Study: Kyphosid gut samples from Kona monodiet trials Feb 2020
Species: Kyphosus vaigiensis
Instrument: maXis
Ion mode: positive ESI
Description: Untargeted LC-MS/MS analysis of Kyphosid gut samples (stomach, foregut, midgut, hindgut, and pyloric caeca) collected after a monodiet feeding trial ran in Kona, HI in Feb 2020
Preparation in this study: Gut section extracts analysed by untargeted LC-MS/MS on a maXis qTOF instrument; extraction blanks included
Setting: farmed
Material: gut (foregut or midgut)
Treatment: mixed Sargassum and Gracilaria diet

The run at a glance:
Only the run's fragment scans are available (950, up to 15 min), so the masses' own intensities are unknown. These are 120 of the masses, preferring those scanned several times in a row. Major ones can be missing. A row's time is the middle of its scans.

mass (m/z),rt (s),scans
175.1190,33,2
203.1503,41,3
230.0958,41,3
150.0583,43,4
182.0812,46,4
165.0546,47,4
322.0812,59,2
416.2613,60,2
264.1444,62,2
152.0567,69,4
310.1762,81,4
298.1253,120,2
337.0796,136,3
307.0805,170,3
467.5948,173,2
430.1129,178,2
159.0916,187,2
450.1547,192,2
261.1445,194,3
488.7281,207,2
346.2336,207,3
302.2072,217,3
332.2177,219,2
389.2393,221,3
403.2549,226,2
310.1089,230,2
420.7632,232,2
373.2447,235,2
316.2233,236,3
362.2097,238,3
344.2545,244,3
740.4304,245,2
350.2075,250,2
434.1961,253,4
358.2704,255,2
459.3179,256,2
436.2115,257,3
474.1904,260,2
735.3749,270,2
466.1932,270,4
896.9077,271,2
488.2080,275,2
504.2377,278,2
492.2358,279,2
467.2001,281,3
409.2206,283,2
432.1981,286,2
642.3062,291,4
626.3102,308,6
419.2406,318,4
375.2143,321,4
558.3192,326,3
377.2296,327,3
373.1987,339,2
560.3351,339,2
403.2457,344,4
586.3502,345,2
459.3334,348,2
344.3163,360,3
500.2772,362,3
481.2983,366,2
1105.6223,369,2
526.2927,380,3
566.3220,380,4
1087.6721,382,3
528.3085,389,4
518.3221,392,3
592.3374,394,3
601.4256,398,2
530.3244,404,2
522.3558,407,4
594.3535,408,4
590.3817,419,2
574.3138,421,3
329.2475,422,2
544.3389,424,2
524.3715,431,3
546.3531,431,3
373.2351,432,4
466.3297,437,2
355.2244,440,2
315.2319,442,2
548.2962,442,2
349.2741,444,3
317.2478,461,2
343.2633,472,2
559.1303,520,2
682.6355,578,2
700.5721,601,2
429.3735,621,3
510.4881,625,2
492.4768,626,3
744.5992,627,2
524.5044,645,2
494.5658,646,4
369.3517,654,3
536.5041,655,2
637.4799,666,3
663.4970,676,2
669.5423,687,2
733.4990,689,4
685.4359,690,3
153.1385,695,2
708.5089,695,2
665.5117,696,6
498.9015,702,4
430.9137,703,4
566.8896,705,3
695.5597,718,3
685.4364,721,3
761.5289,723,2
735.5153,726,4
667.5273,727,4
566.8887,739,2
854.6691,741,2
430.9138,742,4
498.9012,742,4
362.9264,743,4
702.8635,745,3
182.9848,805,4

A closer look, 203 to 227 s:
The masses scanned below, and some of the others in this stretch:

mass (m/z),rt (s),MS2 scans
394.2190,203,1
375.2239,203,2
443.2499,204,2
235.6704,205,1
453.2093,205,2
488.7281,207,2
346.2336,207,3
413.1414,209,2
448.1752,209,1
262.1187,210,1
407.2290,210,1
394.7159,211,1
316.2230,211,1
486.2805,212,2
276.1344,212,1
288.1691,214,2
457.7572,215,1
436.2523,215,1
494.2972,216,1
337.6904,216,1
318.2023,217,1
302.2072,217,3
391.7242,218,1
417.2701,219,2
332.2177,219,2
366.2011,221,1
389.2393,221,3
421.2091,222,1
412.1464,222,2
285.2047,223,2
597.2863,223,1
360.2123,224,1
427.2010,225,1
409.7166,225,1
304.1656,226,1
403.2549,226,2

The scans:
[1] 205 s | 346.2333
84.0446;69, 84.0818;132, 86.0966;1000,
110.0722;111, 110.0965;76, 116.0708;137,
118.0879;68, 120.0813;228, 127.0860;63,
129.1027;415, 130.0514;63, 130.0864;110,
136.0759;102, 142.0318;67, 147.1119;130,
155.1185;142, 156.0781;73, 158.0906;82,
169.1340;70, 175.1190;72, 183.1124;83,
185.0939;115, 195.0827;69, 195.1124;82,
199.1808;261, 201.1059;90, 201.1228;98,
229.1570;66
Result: Likely formula C16H31N3O5 ([M+H]+, ion C16H32N3O5+). (p = 0.92) Likely class: Polypeptides.

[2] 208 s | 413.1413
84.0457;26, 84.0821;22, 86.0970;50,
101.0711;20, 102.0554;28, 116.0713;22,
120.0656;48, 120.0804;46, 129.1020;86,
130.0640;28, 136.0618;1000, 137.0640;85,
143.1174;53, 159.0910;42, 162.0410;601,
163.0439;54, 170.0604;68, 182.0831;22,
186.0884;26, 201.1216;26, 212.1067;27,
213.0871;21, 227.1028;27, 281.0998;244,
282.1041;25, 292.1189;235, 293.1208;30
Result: Peaks explained: 281.0998 C10H13N6O4+, 162.0410 C6H4N5O+, 136.0618 C5H6N5+, 120.0656 C4H10NO3+. Formula C15H20N6O8, ion [M+H]+. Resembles N6-Threonylcarbamoyladenosine (CC(O)C(NC(=O)Nc1ncnc2c1ncn2C1OC(CO)C(O)C1O)C(=O)O) but not peak for peak; possibly an isomer. Belongs to Purine nucleosides.

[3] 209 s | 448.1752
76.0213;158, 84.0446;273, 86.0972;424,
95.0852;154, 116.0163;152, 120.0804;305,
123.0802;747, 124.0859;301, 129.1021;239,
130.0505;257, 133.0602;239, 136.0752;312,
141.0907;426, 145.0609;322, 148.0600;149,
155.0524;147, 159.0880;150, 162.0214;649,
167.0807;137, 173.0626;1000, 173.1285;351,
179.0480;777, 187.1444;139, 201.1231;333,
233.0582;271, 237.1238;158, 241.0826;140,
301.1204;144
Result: Fragments with one fitting formula: 173.1285 C8H17N2O2+, 145.0609 C5H9N2O3+, 141.0907 C8H13O2+, 123.0802 C8H11O+, 120.0804 C8H10N+. Commonly read as 120.0804 (phenylalanine immonium), though other structures fit.

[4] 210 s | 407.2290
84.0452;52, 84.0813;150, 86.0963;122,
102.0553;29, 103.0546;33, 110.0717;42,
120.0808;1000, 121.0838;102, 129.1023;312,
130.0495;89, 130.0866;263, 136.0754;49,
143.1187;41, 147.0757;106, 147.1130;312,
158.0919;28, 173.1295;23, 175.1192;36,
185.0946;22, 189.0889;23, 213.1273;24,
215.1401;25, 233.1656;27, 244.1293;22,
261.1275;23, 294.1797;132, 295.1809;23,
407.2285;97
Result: Fragment formulas: 147.1130 C6H15N2O2+, 130.0866 C6H12NO2+, 129.1023 C6H13N2O+, 120.0808 C8H10N+, 86.0963 C5H12N+, 84.0813 C5H10N+. Likely formula C20H30N4O5 ([M+H]+, ion C20H31N4O5+). (p = 0.94). Likely class: Polypeptides.
Possible structures for C20H30N4O5 [M+H]+ (probability):
CC(=O)NC(C)C(=O)NC(Cc1ccccc1)C(=O)NC(CCCCN)C(=O)O (in silico) (0.22)
none of these (0.78)

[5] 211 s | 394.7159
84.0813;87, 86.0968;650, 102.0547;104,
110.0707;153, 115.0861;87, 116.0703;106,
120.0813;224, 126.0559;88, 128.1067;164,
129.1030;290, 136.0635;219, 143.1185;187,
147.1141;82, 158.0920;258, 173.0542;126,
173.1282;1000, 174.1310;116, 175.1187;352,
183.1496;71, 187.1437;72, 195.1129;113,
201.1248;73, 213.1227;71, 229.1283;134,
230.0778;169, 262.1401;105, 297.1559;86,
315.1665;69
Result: Fragments with one fitting formula: 173.1282 C8H17N2O2+, 128.1067 C7H14NO+, 120.0813 C8H10N+, 116.0703 C5H10NO2+, 86.0968 C5H12N+. Commonly read as 120.0813 (phenylalanine immonium), though other structures fit.

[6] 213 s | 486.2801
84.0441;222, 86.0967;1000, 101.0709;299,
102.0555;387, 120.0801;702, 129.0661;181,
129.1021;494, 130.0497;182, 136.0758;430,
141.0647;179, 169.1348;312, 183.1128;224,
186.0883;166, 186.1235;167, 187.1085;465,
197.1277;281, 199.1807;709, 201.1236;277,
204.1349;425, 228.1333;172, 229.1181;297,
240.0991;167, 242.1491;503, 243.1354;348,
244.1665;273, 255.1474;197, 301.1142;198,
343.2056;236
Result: Fragments with one fitting formula: 136.0758 C8H10NO+, 129.1021 C6H13N2O+, 102.0555 C4H8NO2+, 101.0709 C4H9N2O+, 86.0967 C5H12N+. Commonly read as 136.0758 (tyrosine immonium), 86.0967 (leucine or isoleucine immonium), though other structures fit.

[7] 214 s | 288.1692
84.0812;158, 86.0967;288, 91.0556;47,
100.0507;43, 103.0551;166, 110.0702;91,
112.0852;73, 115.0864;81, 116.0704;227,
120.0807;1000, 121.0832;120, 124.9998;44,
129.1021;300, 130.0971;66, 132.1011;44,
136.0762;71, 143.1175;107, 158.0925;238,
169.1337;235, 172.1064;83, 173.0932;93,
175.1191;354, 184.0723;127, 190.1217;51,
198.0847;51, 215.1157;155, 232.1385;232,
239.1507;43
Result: Fragments with one fitting formula: 169.1337 C9H17N2O+, 158.0925 C6H12N3O2+, 129.1021 C6H13N2O+, 120.0807 C8H10N+, 86.0967 C5H12N+. Commonly read as 120.0807 (phenylalanine immonium), though other structures fit.

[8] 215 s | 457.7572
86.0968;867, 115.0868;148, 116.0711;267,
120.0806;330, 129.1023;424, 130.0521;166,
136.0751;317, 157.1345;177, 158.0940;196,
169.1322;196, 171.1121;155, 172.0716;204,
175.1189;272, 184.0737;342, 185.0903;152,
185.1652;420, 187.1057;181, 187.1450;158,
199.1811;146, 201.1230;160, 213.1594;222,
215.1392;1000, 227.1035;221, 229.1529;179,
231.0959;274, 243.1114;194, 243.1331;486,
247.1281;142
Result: Fragments with one fitting formula: 172.0716 C6H10N3O3+, 129.1023 C6H13N2O+, 120.0806 C8H10N+, 116.0711 C5H10NO2+, 86.0968 C5H12N+. Commonly read as 120.0806 (phenylalanine immonium), though other structures fit.

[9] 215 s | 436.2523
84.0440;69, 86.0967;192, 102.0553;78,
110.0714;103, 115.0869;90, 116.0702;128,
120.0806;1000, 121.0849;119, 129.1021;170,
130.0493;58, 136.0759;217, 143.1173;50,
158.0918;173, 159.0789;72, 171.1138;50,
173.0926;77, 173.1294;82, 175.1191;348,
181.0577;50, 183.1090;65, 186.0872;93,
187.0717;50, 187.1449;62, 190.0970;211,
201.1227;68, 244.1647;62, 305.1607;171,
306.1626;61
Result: Fragments with one fitting formula: 136.0759 C8H10NO+, 129.1021 C6H13N2O+, 120.0806 C8H10N+, 116.0702 C5H10NO2+, 86.0967 C5H12N+. Commonly read as 136.0759 (tyrosine immonium), 120.0806 (phenylalanine immonium), 86.0967 (leucine or isoleucine immonium), though other structures fit.

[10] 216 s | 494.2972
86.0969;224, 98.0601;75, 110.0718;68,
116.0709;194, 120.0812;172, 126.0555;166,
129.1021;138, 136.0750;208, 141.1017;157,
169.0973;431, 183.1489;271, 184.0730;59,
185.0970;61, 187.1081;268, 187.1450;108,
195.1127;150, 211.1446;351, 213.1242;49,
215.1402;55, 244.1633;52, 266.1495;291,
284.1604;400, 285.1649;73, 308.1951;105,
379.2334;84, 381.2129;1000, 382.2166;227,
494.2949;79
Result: Fragments with one fitting formula: 169.0973 C8H13N2O2+, 126.0555 C6H8NO2+, 120.0812 C8H10N+, 116.0709 C5H10NO2+, 86.0969 C5H12N+. Commonly read as 120.0812 (phenylalanine immonium), though other structures fit. Tentative formulas, best first: C24H40N5O6+ 0.18.

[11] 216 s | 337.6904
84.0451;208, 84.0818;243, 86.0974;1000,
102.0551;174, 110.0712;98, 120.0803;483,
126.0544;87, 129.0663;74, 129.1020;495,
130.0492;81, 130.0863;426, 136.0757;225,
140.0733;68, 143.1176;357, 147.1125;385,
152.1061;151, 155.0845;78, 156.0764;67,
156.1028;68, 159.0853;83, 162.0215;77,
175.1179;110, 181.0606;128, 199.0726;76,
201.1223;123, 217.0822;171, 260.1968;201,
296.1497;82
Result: Fragments with one fitting formula: 136.0757 C8H10NO+, 130.0863 C6H12NO2+, 129.1020 C6H13N2O+, 110.0712 C5H8N3+, 102.0551 C4H8NO2+. Commonly read as 136.0757 (tyrosine immonium), though other structures fit.

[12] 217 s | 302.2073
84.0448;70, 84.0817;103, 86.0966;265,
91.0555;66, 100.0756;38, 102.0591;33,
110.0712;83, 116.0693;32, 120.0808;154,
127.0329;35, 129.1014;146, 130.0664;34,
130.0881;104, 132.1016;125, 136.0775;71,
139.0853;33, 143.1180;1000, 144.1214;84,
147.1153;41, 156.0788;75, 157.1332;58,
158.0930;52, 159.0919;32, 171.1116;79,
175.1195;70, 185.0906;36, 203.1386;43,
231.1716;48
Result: Likely formula C14H27N3O4 ([M+H]+, ion C14H28N3O4+). (p = 0.94)

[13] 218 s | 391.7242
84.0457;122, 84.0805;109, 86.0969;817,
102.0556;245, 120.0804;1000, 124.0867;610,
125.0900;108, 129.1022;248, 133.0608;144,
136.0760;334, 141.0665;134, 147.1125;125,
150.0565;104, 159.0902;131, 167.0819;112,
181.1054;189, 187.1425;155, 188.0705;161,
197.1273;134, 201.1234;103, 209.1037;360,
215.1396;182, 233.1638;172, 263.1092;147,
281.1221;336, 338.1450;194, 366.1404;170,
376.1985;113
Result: Fragments with one fitting formula: 136.0760 C8H10NO+, 129.1022 C6H13N2O+, 124.0867 C6H10N3+, 120.0804 C8H10N+, 86.0969 C5H12N+. Commonly read as 136.0760 (tyrosine immonium), 120.0804 (phenylalanine immonium), 86.0969 (leucine or isoleucine immonium), though other structures fit.

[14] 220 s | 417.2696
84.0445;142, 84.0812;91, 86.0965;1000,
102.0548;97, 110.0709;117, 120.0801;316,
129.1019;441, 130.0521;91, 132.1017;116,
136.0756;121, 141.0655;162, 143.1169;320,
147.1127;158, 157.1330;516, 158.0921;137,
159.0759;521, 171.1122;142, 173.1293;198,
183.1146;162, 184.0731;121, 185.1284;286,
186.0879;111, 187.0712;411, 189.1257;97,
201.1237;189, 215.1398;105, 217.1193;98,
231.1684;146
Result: Fragments with one fitting formula: 147.1127 C6H15N2O2+, 141.0655 C6H9N2O2+, 129.1019 C6H13N2O+, 86.0965 C5H12N+, 84.0445 C4H6NO+.

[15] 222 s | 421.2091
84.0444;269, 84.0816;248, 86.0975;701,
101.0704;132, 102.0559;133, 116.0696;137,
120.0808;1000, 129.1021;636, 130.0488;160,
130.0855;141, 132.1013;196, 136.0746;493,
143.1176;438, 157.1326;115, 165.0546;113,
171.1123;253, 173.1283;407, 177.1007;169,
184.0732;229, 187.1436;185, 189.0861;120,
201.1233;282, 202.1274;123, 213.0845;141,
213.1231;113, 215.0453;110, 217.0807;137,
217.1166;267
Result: Fragments with one fitting formula: 173.1283 C8H17N2O2+, 143.1176 C7H15N2O+, 129.1021 C6H13N2O+, 120.0808 C8H10N+, 84.0444 C4H6NO+. Commonly read as 120.0808 (phenylalanine immonium), 84.0444 (glutamate or glutamine fragment), though other structures fit.

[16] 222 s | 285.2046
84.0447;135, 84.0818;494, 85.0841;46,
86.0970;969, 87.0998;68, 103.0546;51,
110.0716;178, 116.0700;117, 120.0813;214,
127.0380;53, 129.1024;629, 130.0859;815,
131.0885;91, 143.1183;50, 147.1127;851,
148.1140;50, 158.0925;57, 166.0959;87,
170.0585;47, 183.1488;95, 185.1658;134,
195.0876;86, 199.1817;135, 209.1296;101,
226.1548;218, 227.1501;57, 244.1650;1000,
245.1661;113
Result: Fragments with one fitting formula: 158.0925 C6H12N3O2+, 120.0813 C8H10N+, 110.0716 C5H8N3+, 84.0447 C4H6NO+. Commonly read as 120.0813 (phenylalanine immonium), 110.0716 (histidine immonium), though other structures fit.

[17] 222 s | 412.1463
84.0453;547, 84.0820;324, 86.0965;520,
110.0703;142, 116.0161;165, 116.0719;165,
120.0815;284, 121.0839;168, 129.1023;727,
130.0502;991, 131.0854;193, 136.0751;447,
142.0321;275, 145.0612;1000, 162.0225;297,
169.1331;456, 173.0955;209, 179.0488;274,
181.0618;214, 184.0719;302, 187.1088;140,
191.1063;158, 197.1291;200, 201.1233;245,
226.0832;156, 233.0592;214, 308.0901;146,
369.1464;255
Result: Fragments with one fitting formula: 145.0612 C5H9N2O3+, 131.0854 C10H11+, 130.0502 C5H8NO3+, 129.1023 C6H13N2O+, 86.0965 C5H12N+.

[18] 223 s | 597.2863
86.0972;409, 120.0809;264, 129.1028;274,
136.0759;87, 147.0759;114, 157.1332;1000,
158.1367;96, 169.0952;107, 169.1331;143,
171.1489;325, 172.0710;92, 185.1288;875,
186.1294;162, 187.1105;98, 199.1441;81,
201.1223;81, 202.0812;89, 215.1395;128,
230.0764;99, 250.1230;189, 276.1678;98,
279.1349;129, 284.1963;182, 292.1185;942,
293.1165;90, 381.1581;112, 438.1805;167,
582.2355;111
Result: Fragments with one fitting formula: 171.1489 C9H19N2O+, 157.1332 C8H17N2O+, 136.0759 C8H10NO+, 129.1028 C6H13N2O+, 120.0809 C8H10N+. Commonly read as 120.0809 (phenylalanine immonium), though other structures fit.

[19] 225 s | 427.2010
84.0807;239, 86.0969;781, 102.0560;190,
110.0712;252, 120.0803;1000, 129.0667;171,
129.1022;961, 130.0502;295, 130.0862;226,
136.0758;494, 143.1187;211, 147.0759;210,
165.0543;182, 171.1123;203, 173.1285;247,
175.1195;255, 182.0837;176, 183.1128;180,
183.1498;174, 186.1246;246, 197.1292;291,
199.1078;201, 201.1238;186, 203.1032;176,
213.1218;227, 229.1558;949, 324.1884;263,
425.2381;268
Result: Fragments with one fitting formula: 136.0758 C8H10NO+, 130.0502 C5H8NO3+, 129.1022 C6H13N2O+, 110.0712 C5H8N3+, 86.0969 C5H12N+. Commonly read as 136.0758 (tyrosine immonium), 110.0712 (histidine immonium), though other structures fit.

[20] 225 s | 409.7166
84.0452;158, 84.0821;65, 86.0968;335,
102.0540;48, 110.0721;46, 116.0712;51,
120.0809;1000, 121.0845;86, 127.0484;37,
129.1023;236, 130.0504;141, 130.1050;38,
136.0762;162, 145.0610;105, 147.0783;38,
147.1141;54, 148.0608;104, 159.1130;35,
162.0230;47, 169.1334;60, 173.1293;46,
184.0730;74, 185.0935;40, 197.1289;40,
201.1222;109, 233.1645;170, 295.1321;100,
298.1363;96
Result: Fragments with one fitting formula: 136.0762 C8H10NO+, 130.0504 C5H8NO3+, 129.1023 C6H13N2O+, 120.0809 C8H10N+, 86.0968 C5H12N+. Commonly read as 136.0762 (tyrosine immonium), 120.0809 (phenylalanine immonium), though other structures fit.

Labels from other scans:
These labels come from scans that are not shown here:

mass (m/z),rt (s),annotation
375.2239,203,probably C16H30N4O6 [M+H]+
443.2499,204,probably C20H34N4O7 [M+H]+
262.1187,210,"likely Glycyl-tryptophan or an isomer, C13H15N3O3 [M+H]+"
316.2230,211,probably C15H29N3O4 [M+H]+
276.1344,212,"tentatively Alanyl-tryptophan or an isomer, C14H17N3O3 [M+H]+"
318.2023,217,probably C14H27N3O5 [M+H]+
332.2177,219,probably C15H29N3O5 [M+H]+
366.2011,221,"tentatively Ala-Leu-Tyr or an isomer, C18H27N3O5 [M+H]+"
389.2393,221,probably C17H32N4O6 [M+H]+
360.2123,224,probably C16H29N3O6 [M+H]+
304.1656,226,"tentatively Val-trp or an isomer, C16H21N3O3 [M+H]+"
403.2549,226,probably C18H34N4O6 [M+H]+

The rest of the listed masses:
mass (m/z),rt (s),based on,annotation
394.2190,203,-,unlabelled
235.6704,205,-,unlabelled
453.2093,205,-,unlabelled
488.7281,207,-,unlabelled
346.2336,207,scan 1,probably C16H31N3O5 [M+H]+
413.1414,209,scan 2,"tentatively N6-Threonylcarbamoyladenosine or an isomer, C15H20N6O8 [M+H]+"
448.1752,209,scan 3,unlabelled
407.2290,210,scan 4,probably C20H30N4O5 [M+H]+
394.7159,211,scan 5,unlabelled
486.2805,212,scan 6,unlabelled
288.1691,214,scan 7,unlabelled
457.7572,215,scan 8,unlabelled
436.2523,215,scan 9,unlabelled
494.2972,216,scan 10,unlabelled
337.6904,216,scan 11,unlabelled
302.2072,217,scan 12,probably C14H27N3O4 [M+H]+
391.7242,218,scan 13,unlabelled
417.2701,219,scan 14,unlabelled
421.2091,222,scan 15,unlabelled
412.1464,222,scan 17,unlabelled
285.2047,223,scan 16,unlabelled
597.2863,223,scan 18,unlabelled
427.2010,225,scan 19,unlabelled
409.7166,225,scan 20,unlabelled